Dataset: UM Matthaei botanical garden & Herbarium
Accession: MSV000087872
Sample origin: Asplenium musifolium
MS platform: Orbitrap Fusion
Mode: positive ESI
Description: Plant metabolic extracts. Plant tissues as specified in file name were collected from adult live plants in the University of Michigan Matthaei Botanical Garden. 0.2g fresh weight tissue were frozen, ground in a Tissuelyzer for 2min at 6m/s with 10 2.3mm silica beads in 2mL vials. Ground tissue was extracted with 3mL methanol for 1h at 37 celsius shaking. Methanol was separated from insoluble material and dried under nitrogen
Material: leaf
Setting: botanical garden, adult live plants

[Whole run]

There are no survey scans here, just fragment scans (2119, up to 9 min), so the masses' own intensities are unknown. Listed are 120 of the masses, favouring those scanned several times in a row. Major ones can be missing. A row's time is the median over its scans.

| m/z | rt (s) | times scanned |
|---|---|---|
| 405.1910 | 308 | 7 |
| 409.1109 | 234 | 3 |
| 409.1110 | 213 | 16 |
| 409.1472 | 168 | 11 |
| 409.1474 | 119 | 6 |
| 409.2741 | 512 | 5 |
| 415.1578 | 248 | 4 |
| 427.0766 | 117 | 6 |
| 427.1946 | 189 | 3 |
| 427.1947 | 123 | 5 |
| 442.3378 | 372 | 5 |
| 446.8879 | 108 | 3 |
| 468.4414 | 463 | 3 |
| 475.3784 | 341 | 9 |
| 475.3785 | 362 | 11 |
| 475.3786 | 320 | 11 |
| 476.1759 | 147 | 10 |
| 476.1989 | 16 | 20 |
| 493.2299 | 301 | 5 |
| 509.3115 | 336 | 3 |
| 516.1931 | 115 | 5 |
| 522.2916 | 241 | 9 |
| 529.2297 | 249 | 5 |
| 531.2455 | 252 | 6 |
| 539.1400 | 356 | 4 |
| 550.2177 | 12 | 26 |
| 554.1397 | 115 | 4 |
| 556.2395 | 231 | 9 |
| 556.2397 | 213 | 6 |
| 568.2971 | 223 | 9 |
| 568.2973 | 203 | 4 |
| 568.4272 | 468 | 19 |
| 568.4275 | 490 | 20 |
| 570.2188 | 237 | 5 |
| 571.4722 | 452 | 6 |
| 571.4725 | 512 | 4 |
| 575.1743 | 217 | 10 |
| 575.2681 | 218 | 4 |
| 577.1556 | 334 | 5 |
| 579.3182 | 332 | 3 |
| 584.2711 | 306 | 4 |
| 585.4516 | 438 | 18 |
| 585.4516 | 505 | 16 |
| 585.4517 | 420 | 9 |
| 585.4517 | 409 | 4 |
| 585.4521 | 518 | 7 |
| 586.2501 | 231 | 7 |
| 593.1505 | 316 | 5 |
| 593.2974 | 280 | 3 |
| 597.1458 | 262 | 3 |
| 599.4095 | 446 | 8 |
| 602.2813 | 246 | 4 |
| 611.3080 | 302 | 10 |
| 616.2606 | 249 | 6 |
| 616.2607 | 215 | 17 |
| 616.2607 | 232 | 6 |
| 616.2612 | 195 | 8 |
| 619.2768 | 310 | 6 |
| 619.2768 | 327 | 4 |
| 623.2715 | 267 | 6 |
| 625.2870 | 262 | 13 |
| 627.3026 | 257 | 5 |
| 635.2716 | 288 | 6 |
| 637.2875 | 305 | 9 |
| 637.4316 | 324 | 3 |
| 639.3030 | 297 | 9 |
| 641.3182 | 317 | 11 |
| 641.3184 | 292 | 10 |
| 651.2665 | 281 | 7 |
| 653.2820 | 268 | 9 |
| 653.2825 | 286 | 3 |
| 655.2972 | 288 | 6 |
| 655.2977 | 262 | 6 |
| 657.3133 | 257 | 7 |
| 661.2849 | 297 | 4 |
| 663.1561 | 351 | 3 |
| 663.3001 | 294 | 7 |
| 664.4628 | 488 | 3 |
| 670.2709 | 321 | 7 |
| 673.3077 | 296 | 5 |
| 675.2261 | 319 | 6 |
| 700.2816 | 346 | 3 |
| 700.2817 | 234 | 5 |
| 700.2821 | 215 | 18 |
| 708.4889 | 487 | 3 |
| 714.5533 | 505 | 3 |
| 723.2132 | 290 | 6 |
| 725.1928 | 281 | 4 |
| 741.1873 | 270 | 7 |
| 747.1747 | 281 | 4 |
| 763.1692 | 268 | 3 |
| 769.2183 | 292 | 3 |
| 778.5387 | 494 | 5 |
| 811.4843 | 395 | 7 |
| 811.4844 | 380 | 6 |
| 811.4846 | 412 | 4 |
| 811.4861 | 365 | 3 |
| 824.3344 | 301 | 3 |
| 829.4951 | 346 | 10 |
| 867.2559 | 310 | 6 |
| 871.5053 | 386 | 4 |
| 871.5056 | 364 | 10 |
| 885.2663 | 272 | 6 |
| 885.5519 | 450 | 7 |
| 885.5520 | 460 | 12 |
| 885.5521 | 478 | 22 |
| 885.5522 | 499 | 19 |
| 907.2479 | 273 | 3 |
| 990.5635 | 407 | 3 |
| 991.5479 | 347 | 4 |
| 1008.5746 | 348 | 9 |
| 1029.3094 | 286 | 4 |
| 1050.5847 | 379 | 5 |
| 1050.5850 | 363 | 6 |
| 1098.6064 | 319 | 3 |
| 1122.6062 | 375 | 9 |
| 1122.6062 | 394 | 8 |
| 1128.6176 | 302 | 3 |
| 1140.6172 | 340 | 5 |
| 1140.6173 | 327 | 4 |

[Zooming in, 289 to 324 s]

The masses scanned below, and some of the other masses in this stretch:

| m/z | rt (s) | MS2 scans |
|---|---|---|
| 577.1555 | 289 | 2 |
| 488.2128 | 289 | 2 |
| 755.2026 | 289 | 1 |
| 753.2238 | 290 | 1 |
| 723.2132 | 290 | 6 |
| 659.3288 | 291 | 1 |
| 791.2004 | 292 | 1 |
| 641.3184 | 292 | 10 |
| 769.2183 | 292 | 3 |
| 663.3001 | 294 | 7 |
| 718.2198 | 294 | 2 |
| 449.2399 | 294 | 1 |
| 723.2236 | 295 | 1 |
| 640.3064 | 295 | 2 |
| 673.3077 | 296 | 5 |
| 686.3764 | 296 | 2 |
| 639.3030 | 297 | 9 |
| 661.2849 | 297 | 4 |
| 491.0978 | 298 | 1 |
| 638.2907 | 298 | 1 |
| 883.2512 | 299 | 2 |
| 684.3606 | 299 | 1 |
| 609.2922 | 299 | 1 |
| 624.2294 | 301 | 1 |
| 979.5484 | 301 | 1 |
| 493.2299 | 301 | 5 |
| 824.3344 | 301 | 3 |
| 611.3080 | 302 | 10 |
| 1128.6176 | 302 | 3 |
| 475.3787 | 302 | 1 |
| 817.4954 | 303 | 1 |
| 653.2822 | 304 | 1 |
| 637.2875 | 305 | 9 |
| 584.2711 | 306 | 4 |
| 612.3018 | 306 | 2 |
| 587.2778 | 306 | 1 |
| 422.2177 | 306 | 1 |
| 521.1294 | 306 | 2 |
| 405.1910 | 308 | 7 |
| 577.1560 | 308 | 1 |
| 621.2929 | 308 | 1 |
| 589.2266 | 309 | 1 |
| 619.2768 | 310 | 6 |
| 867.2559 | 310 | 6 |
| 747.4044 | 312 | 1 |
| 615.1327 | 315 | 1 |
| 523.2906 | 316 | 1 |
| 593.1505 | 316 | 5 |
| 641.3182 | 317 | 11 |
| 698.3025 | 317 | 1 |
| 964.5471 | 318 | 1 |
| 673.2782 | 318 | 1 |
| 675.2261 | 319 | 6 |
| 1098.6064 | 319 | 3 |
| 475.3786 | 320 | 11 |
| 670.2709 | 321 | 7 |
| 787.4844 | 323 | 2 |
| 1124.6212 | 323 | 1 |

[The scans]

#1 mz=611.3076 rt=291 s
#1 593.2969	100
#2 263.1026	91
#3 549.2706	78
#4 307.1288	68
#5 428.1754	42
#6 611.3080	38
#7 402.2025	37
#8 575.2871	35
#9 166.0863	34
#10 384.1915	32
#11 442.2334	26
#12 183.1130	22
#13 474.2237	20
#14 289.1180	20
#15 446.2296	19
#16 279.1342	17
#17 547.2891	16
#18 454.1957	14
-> Likely formula C32H42N4O8 ([M+H]+, ion C32H43N4O8+). Estimated probability 0.92.
Peaks:
166.0863 C9H12NO2+
183.1130 C9H15N2O2+
263.1026 C13H15N2O4+
279.1342 C14H19N2O4+
289.1180 C15H17N2O4+
307.1288 C15H19N2O5+
384.1915 C21H26N3O4+
402.2025 C21H28N3O5+
442.2334 C24H32N3O5+
446.2296 C23H32N3O6+
474.2237 C24H32N3O7+
547.2891 C28H41N3O8+•
549.2706 C30H37N4O6+
575.2871 C32H39N4O6+
593.2969 C32H41N4O7+
611.3080 C32H43N4O8+ precursor

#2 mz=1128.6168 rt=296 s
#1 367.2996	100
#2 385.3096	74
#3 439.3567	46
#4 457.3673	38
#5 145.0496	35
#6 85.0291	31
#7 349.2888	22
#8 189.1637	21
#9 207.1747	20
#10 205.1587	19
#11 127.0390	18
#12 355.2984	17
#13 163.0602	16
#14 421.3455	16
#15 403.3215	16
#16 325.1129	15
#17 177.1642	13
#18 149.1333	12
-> Likely formula C53H90O24 ([M+NH4]+, ion C53H94NO24+). Estimated probability 0.99.
Peaks:
85.0291 C4H5O2+
127.0390 C6H7O3+
145.0496 C6H9O4+
149.1333 C11H17+
163.0602 C6H11O5+
177.1642 C13H21+
189.1637 C14H21+
205.1587 C14H21O+
207.1747 C14H23O+
325.1129 C12H21O10+
349.2888 C26H37+
367.2996 C26H39O+
385.3096 C26H41O2+
403.3215 C26H43O3+
439.3567 C30H47O2+
457.3673 C30H49O3+

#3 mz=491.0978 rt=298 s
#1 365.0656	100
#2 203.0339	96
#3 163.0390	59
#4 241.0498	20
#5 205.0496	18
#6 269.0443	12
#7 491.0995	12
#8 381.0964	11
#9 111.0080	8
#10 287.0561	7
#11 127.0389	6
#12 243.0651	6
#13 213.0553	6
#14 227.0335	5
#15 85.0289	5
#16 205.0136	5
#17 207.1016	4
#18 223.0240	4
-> Best ion formula, uncertain: C26H19O10+. Estimated probability 0.58.
Possible structures for C26H18O10 [M+H]+ (probability):
Hypholomine B, O=c1cc(O)cc(C2c3c(cc(C=Cc4ccc(O)c(O)c4)oc3=O)OC2c2ccc(O)c(O)c2)o1, p=0.21
O=c1cc(O)cc(C=Cc2cc(O)c(O)cc2-c2c(O)cc(C=Cc3ccc(O)c(O)c3)oc2=O)o1, p=0.17
not listed, p=0.62
Peaks:
85.0289 C4H5O2+
111.0080 C5H3O3+
127.0389 C6H7O3+
163.0390 C9H7O3+
203.0339 C11H7O4+
205.0496 C11H9O4+
213.0553 C13H9O3+
223.0240 C10H7O6+
227.0335 C13H7O4+
241.0498 C14H9O4+
243.0651 C14H11O4+
269.0443 C15H9O5+
287.0561 C15H11O6+
365.0656 C20H13O7+
491.0995 C26H19O10+ precursor

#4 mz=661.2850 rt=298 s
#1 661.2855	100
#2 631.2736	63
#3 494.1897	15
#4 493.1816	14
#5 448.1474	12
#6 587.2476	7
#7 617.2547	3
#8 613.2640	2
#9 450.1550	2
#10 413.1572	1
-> Best ion formula, uncertain: C35H41N4O9+. This scan alone may not settle the call.

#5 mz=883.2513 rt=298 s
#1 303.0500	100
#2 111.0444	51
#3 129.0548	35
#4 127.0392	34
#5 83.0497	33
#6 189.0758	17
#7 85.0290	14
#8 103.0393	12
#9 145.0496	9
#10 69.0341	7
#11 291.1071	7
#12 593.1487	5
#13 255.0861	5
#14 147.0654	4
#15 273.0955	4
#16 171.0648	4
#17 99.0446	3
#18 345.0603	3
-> Likely formula C39H46O23 ([M+H]+, ion C39H47O23+). Estimated probability 0.93. Likely class: Flavonoids.
Peaks:
69.0341 C4H5O+
83.0497 C5H7O+
85.0290 C4H5O2+
103.0393 C4H7O3+
111.0444 C6H7O2+
127.0392 C6H7O3+
129.0548 C6H9O3+
145.0496 C6H9O4+
147.0654 C6H11O4+
189.0758 C8H13O5+
255.0861 C12H15O6+
291.1071 C12H19O8+
303.0500 C15H11O7+

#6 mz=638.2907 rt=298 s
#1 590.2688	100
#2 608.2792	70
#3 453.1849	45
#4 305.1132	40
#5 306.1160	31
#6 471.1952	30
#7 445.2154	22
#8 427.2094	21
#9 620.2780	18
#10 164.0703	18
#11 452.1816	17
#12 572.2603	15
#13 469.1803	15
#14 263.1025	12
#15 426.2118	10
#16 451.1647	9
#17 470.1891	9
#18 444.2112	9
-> Formula C32H37F2N7O5 ([M+H]+), rings plus double bonds: 17. No structure assigned.
Peaks:
164.0703 C9H10NO2+
263.1025 C13H15N2O4+
453.1849 C23H23F2N6O2+
590.2688 C31H34F2N7O3+
608.2792 C31H36F2N7O4+
620.2780 C32H36F2N7O4+

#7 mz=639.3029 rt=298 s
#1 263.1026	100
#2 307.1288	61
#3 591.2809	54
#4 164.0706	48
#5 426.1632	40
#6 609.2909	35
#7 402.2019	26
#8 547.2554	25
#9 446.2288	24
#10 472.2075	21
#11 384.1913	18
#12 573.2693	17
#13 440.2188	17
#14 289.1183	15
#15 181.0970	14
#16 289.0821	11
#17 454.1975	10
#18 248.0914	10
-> Mass differences fit CH2O to 609.2909. Candidate ion formulas, none certain: C33H43N4O9+, score 0.28.

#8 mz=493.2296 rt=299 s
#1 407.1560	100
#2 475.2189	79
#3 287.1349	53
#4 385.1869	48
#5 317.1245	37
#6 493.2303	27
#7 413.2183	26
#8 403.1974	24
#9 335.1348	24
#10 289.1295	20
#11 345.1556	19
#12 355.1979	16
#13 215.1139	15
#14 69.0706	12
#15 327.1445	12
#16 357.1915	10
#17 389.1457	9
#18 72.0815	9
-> Likely formula C23H32N4O8 ([M+H]+, ion C23H33N4O8+). Estimated probability 0.77.
Peaks:
69.0706 C5H9+
72.0815 C4H10N+
215.1139 C8H15N4O3+
287.1349 C11H19N4O5+
289.1295 C14H17N4O3+
317.1245 C15H17N4O4+
335.1348 C15H19N4O5+
355.1979 C16H27N4O5+
389.1457 C18H21N4O6+
403.1974 C20H27N4O5+
407.1560 C18H23N4O7+
475.2189 C23H31N4O7+
493.2303 C23H33N4O8+ precursor

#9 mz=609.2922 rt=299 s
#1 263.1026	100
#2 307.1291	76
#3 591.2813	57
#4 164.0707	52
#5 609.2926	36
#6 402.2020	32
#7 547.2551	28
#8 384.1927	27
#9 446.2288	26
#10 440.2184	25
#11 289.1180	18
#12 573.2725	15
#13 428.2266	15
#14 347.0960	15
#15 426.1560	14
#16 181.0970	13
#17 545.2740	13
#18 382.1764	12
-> Mass differences fit H2O to 591.2813. Candidate ion formulas, none certain: C32H41N4O8+, score 0.40.

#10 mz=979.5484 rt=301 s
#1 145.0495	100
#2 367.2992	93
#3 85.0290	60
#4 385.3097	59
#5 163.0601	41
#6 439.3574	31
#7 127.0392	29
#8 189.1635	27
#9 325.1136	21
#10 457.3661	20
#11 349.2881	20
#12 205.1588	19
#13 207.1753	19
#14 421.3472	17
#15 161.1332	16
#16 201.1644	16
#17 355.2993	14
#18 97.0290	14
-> Likely formula C48H82O20 ([M+H]+, ion C48H83O20+). Estimated probability 0.84. Likely class: Steroids and steroid derivatives.
Peaks:
85.0290 C4H5O2+
97.0290 C5H5O2+
127.0392 C6H7O3+
145.0495 C6H9O4+
161.1332 C12H17+
163.0601 C6H11O5+
189.1635 C14H21+
201.1644 C15H21+
205.1588 C14H21O+
207.1753 C14H23O+
325.1136 C12H21O10+
355.2993 C25H39O+
367.2992 C26H39O+
385.3097 C26H41O2+
421.3472 C30H45O+
439.3574 C30H47O2+

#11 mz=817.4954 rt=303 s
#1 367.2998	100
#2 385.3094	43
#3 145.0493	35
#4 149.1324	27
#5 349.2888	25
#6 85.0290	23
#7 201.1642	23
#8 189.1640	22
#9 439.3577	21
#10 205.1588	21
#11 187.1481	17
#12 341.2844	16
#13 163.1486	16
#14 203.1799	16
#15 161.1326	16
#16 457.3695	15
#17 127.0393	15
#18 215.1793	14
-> Likely formula C42H72O15 ([M+H]+, ion C42H73O15+). Estimated probability 0.80.
Possible structures for C42H72O15 [M+H]+ (probability):
Momorcharaside A, CC(C(O)C(O)C(O)C(C)(C)O)C1CCC2(C)C3CC=C4C(CCC(OC5OC(COC6OC(CO)C(O)C(O)C6O)C(O)C(O)C5O)C4(C)C)C3(C)CCC12C, p=0.31
CC(CC(O)C(O)C(C)(C)O)C1CCC2(C)C3C(O)C=C4C(CCC(OC5OC(COC6OC(CO)C(O)C(O)C6O)C(O)C(O)C5O)C4(C)C)C3(C)CCC12C, p=0.04
not listed, p=0.65
Peaks:
85.0290 C4H5O2+
127.0393 C6H7O3+
145.0493 C6H9O4+
149.1324 C11H17+
161.1326 C12H17+
163.1486 C12H19+
187.1481 C14H19+
189.1640 C14H21+
201.1642 C15H21+
203.1799 C15H23+
205.1588 C14H21O+
215.1793 C16H23+
341.2844 C24H37O+
349.2888 C26H37+
367.2998 C26H39O+
385.3094 C26H41O2+
439.3577 C30H47O2+

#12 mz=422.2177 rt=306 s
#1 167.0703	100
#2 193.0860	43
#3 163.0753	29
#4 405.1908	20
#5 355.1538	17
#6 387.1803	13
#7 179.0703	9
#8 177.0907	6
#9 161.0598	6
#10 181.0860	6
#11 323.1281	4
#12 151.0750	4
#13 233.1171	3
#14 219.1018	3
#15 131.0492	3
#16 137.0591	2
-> Likely formula C22H28O7 ([M+NH4]+, ion C22H32NO7+). Estimated probability 0.95.
Possible structures for C22H28O7 [M+NH4]+ (probability):
COCC=Cc1ccc(OC(CO)Cc2cc(OC)c(O)c(OC)c2)c(OC)c1 (in silico), p=0.13
COCC=Cc1ccc(OC(CO)C(OC)c2ccc(O)c(OC)c2)c(OC)c1, p=0.06
COCC=Cc1ccc(OC(COC)C(O)c2ccc(O)c(OC)c2)c(OC)c1, p=0.05
not listed, p=0.76
Peaks:
161.0598 C10H9O2+
163.0753 C10H11O2+
167.0703 C9H11O3+
177.0907 C11H13O2+
179.0703 C10H11O3+
181.0860 C10H13O3+
193.0860 C11H13O3+
355.1538 C21H23O5+
387.1803 C22H27O6+
405.1908 C22H29O7+

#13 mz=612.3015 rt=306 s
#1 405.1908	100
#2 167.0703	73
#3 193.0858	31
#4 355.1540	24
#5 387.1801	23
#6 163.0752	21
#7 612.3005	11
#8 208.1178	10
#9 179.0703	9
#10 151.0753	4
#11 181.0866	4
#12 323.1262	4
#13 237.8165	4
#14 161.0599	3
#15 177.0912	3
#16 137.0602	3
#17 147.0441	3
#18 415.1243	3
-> Likely formula C30H42O12 ([M+NH4]+, ion C30H46NO12+). Estimated probability 0.95.
Peaks:
151.0753 C9H11O2+
163.0752 C10H11O2+
167.0703 C9H11O3+
179.0703 C10H11O3+
181.0866 C10H13O3+
193.0858 C11H13O3+
208.1178 C8H18NO5+
387.1801 C22H27O6+
405.1908 C22H29O7+
612.3005 C30H46NO12+ precursor

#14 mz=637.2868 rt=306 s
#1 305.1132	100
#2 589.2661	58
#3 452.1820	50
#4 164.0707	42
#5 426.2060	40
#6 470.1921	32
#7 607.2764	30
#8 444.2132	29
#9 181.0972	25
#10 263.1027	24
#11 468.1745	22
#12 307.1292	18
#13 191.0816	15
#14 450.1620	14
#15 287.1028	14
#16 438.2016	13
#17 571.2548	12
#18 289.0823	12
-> Best ion formula, uncertain: C33H41N4O9+. This ion alone may not settle the call. Estimated probability 0.69.
Peaks:
164.0707 C9H10NO2+
181.0972 C9H13N2O2+
191.0816 C10H11N2O2+
263.1027 C13H15N2O4+
287.1028 C15H15N2O4+
289.0823 C14H13N2O5+
305.1132 C15H17N2O5+
307.1292 C15H19N2O5+
426.2060 C28H28NO3+
438.2016 C24H28N3O5+
444.2132 C23H30N3O6+
452.1820 C24H26N3O6+
470.1921 C24H28N3O7+
571.2548 C32H35N4O6+
589.2661 C32H37N4O7+
607.2764 C32H39N4O8+

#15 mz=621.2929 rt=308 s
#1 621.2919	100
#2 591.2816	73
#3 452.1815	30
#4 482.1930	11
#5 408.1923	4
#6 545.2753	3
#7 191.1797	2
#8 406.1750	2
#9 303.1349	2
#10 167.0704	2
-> Mass differences fit CH2O to 591.2816. Candidate ion formulas, none certain: C33H41N4O8+, score 0.11.

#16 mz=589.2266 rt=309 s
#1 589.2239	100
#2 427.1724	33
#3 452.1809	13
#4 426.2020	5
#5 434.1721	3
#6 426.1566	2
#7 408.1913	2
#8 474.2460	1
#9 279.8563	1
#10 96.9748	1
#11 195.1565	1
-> Best ion formula, uncertain: C28H38NaO12+. Estimated probability 0.74.
Peaks:
426.2020 C23H31NaO6+•
427.1724 C22H28NaO7+
452.1809 C24H29NaO7+•
589.2239 C28H38NaO12+ precursor

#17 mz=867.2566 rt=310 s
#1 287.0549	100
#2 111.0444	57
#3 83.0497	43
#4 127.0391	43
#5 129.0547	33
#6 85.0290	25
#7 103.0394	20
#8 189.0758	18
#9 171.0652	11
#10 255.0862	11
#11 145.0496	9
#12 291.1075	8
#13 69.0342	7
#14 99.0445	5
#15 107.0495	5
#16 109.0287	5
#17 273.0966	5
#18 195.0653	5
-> Likely formula C39H46O22 ([M+H]+, ion C39H47O22+). Estimated probability 0.96.
Peaks:
69.0342 C4H5O+
83.0497 C5H7O+
85.0290 C4H5O2+
99.0445 C5H7O2+
103.0394 C4H7O3+
107.0495 C7H7O+
109.0287 C6H5O2+
111.0444 C6H7O2+
127.0391 C6H7O3+
129.0547 C6H9O3+
145.0496 C6H9O4+
171.0652 C8H11O4+
189.0758 C8H13O5+
195.0653 C10H11O4+
255.0862 C12H15O6+
273.0966 C12H17O7+
287.0549 C15H11O6+
291.1075 C12H19O8+

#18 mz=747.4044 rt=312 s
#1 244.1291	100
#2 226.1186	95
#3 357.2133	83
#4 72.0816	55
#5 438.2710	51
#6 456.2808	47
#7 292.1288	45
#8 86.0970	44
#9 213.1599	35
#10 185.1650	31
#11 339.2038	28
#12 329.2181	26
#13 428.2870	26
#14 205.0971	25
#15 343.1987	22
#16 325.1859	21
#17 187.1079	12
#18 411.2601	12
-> Best ion formula, uncertain: C35H55N8O10+. Estimated probability 0.83.
Possible structures for C35H54N8O10 [M+H]+ (probability):
CCC(C)C(N)C(=O)NC(C(=O)NC(CC(N)=O)C(=O)N1CCCC1C(=O)NC(CCC(N)=O)C(=O)NC(Cc1ccc(O)cc1)C(=O)O)C(C)CC, p=0.04
CC(C)CC(N)C(=O)NC(Cc1ccc(O)cc1)C(=O)NC(CCC(N)=O)C(=O)NC(C(=O)N1CCCC1C(=O)NC(CCC(N)=O)C(=O)O)C(C)C (in silico), p=0.04
CCC(C)C(NC(=O)C(N)C(C)C)C(=O)NC(CO)C(=O)NC(CC(=O)O)C(=O)NC(CCCCN)C(=O)NC(Cc1c[nH]c2ccccc12)C(=O)O (in silico), p=0.03
not listed, p=0.89
Peaks:
72.0816 C4H10N+
86.0970 C5H12N+
185.1650 C10H21N2O+
187.1079 C8H15N2O3+
205.0971 C11H13N2O2+
213.1599 C11H21N2O2+
226.1186 C10H16N3O3+
244.1291 C10H18N3O4+
292.1288 C14H18N3O4+
325.1859 C14H29O8+
329.2181 C15H29N4O4+

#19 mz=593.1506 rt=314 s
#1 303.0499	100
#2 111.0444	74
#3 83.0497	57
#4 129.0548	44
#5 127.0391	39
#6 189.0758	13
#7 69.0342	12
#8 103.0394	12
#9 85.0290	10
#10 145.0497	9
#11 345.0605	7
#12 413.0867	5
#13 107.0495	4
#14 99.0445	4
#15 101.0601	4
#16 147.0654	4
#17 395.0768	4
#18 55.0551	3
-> Likely CC1OC(Oc2c(-c3ccc(O)c(O)c3)oc3cc(O)cc(O)c3c2=O)C(O)C(O)C1OC(=O)CC(C)(O)CC(=O)O or a close isomer (C27H28O15, [M+H]+). Estimated probability 0.78. Likely class: Flavonoids.
Possible structures for C27H28O15 [M+H]+ (probability):
CC1OC(Oc2c(-c3ccc(O)c(O)c3)oc3cc(O)cc(O)c3c2=O)C(O)C(O)C1OC(=O)CC(C)(O)CC(=O)O, p=0.18
not listed, p=0.82
Peaks:
69.0342 C4H5O+
83.0497 C5H7O+
85.0290 C4H5O2+
99.0445 C5H7O2+
101.0601 C5H9O2+
103.0394 C4H7O3+
107.0495 C7H7O+
111.0444 C6H7O2+
127.0391 C6H7O3+
129.0548 C6H9O3+
145.0497 C6H9O4+
147.0654 C6H11O4+
189.0758 C8H13O5+
303.0499 C15H11O7+
345.0605 C17H13O8+
413.0867 C21H17O9+

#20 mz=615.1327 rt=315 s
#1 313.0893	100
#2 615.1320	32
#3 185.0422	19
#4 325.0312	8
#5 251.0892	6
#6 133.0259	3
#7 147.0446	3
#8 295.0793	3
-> Comes out with scan 19, and the two masses fit one molecule, C27H28O15, as [M+H]+ there and [M+Na]+ here. Tentatively CC1OC(Oc2c(-c3ccc(O)c(O)c3)oc3cc(O)cc(O)c3c2=O)C(O)C(O)C1OC(=O)CC(C)(O)CC(=O)O or a related isomer (C27H28O15, [M+Na]+). Estimated probability 0.56. Likely class: Flavonoids.
Peaks:
185.0422 C6H10NaO5+
251.0892 C11H16NaO5+
313.0893 C12H18NaO8+
325.0312 C15H10NaO7+
615.1320 C27H28NaO15+ precursor

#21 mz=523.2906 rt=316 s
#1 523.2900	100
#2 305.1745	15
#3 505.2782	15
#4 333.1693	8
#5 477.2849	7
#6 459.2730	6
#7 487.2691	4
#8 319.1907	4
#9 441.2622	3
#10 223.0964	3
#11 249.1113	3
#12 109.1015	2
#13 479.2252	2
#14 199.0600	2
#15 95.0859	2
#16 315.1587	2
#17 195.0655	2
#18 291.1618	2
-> Composition C28H43O9+; not identified further. Estimated probability 0.95.
Peaks:
95.0859 C7H11+
109.1015 C8H13+
195.0655 C10H11O4+
199.0600 C9H11O5+
223.0964 C12H15O4+
305.1745 C18H25O4+
315.1587 C19H23O4+
319.1907 C19H27O4+
333.1693 C19H25O5+
477.2849 C27H41O7+
487.2691 C28H39O7+
523.2900 C28H43O9+ precursor

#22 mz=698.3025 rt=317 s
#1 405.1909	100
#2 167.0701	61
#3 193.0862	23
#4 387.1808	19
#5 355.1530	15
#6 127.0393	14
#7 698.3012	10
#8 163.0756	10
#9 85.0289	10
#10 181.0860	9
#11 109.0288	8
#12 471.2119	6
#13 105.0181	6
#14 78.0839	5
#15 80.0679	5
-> Small ions: 127.0393 C6H7O3+, 109.0288 C6H5O2+, 105.0181 C3H5O4+, 85.0289 C4H5O2+.

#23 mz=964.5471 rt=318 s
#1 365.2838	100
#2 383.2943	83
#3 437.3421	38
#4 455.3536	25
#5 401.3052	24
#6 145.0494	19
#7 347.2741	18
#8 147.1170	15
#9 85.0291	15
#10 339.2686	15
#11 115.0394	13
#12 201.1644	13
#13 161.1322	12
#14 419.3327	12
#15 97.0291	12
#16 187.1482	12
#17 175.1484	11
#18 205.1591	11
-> Best ion formula, uncertain: C47H82NO19+. Estimated probability 0.57.
Peaks:
85.0291 C4H5O2+
97.0291 C5H5O2+
115.0394 C5H7O3+
145.0494 C6H9O4+
147.1170 C11H15+
161.1322 C12H17+
175.1484 C13H19+
187.1482 C14H19+
201.1644 C15H21+
205.1591 C14H21O+
339.2686 C24H35O+
347.2741 C26H35+
365.2838 C26H37O+
383.2943 C26H39O2+
401.3052 C26H41O3+
437.3421 C30H45O2+
455.3536 C30H47O3+

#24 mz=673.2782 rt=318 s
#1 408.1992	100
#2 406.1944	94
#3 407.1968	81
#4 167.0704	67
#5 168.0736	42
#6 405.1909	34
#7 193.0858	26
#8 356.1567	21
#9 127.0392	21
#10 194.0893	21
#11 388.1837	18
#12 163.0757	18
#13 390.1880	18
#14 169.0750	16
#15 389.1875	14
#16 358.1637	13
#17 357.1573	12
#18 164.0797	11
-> Small ions: 167.0704 C9H11O3+, 127.0392 C6H7O3+.

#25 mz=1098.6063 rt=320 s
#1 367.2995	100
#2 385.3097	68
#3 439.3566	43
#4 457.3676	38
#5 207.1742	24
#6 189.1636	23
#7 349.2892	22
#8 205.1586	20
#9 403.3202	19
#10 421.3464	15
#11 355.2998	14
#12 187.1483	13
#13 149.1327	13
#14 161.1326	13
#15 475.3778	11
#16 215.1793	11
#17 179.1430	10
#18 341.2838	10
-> Likely formula C52H88O23 ([M+NH4]+, ion C52H92NO23+). Estimated probability 0.99. Likely class: Steroids and steroid derivatives.
Peaks:
149.1327 C11H17+
161.1326 C12H17+
179.1430 C12H19O+
187.1483 C14H19+
189.1636 C14H21+
205.1586 C14H21O+
207.1742 C14H23O+
215.1793 C16H23+
341.2838 C24H37O+
349.2892 C26H37+
355.2998 C25H39O+
367.2995 C26H39O+
385.3097 C26H41O2+
403.3202 C26H43O3+
421.3464 C30H45O+
439.3566 C30H47O2+
457.3676 C30H49O3+
475.3778 C30H51O4+

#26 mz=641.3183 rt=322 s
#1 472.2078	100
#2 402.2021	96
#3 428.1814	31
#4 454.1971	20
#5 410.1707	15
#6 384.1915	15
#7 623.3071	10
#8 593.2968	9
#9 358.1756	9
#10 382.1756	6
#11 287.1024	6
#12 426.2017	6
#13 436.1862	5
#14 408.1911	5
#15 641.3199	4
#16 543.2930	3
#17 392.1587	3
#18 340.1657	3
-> Composition C32H49O13+; not identified further. This scan alone may not settle the call. Much of the strong signal is not assigned to this ion.

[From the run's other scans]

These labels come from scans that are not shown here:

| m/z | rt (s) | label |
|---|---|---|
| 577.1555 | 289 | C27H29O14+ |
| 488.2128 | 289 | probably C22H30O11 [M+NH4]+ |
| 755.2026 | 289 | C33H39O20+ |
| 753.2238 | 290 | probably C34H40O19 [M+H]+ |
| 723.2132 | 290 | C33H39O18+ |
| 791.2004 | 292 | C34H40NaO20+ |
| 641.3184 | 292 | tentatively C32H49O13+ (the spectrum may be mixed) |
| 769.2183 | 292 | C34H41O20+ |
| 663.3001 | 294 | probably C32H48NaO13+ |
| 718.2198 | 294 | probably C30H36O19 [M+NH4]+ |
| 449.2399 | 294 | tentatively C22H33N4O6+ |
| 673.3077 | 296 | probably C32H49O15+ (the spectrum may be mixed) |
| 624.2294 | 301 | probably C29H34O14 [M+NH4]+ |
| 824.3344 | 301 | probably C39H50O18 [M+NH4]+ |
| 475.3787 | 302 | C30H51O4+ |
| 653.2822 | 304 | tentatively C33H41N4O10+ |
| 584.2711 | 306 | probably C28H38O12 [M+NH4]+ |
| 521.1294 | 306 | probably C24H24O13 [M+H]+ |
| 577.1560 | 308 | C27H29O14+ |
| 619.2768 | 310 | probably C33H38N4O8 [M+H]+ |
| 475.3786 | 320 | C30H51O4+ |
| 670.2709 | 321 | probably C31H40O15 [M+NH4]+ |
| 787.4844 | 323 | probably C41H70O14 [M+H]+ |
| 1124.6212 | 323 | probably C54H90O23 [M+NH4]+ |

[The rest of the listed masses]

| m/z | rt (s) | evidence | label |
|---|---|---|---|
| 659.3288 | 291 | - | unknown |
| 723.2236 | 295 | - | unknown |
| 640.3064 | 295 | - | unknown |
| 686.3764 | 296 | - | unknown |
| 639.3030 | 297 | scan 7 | unknown |
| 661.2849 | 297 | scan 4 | tentatively C35H41N4O9+ |
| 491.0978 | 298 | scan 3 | tentatively C26H19O10+ |
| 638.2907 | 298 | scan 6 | probably C32H37F2N7O5 [M+H]+ |
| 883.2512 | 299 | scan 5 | probably C39H46O23 [M+H]+ |
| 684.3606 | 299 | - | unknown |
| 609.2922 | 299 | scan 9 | unknown |
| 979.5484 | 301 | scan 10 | probably C48H82O20 [M+H]+ |
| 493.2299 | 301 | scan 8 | probably C23H32N4O8 [M+H]+ |
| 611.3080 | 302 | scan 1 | probably C32H42N4O8 [M+H]+ |
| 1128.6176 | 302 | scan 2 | probably C53H90O24 [M+NH4]+ |
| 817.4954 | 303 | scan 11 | probably C42H72O15 [M+H]+ |
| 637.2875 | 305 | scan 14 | tentatively C33H41N4O9+ |
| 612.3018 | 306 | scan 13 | probably C30H42O12 [M+NH4]+ |
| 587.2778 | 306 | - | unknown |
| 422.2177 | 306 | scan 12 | probably C22H28O7 [M+NH4]+ |
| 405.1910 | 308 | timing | probably [M+H]+ of the molecule that gives 422.2177 (C22H28O7) |
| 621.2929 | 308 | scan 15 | unknown |
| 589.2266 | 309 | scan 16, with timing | probably [M+Na]+ of the molecule that gives 584.2711 (C28H38O12) |
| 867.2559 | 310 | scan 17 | probably C39H46O22 [M+H]+ |
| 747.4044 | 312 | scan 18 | tentatively C35H55N8O10+ |
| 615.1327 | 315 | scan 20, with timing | probably [M+Na]+ of the molecule that gives 593.1505 (C27H28O15) |
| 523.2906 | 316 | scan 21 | C28H43O9+ |
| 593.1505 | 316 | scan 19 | likely CC1OC(Oc2c(-c3ccc(O)c(O)c3)oc3cc(O)cc(O)c3c2=O)C(O)C(O)C1OC(=O)CC(C)(O)CC(=O)O or an isomer, C27H28O15 [M+H]+ |
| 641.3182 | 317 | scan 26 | probably C32H49O13+ (the spectrum may be mixed) |
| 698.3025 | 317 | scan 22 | unknown |
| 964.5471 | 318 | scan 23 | tentatively C47H82NO19+ |
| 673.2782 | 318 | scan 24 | unknown |
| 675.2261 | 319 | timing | probably [M+Na]+ of the molecule that gives 670.2709 (C31H40O15) |
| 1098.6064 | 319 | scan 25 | probably C52H88O23 [M+NH4]+ |

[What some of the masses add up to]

- At 306 s, 2 masses probably come from one molecule, C28H38O12: 584.2711 [M+NH4]+ and 589.2266 [M+Na]+.
- At 306 s, 2 masses probably come from one molecule, C22H28O7: 422.2177 [M+NH4]+ and 405.1910 [M+H]+.
- At 316 s, 2 masses probably come from one molecule, likely CC1OC(Oc2c(-c3ccc(O)c(O)c3)oc3cc(O)cc(O)c3c2=O)C(O)C(O)C1OC(=O)CC(C)(O)CC(=O)O or an isomer (C27H28O15): 593.1505 [M+H]+ and 615.1327 [M+Na]+.
- At 321 s, 2 masses probably come from one molecule, C31H40O15: 670.2709 [M+NH4]+ and 675.2261 [M+Na]+.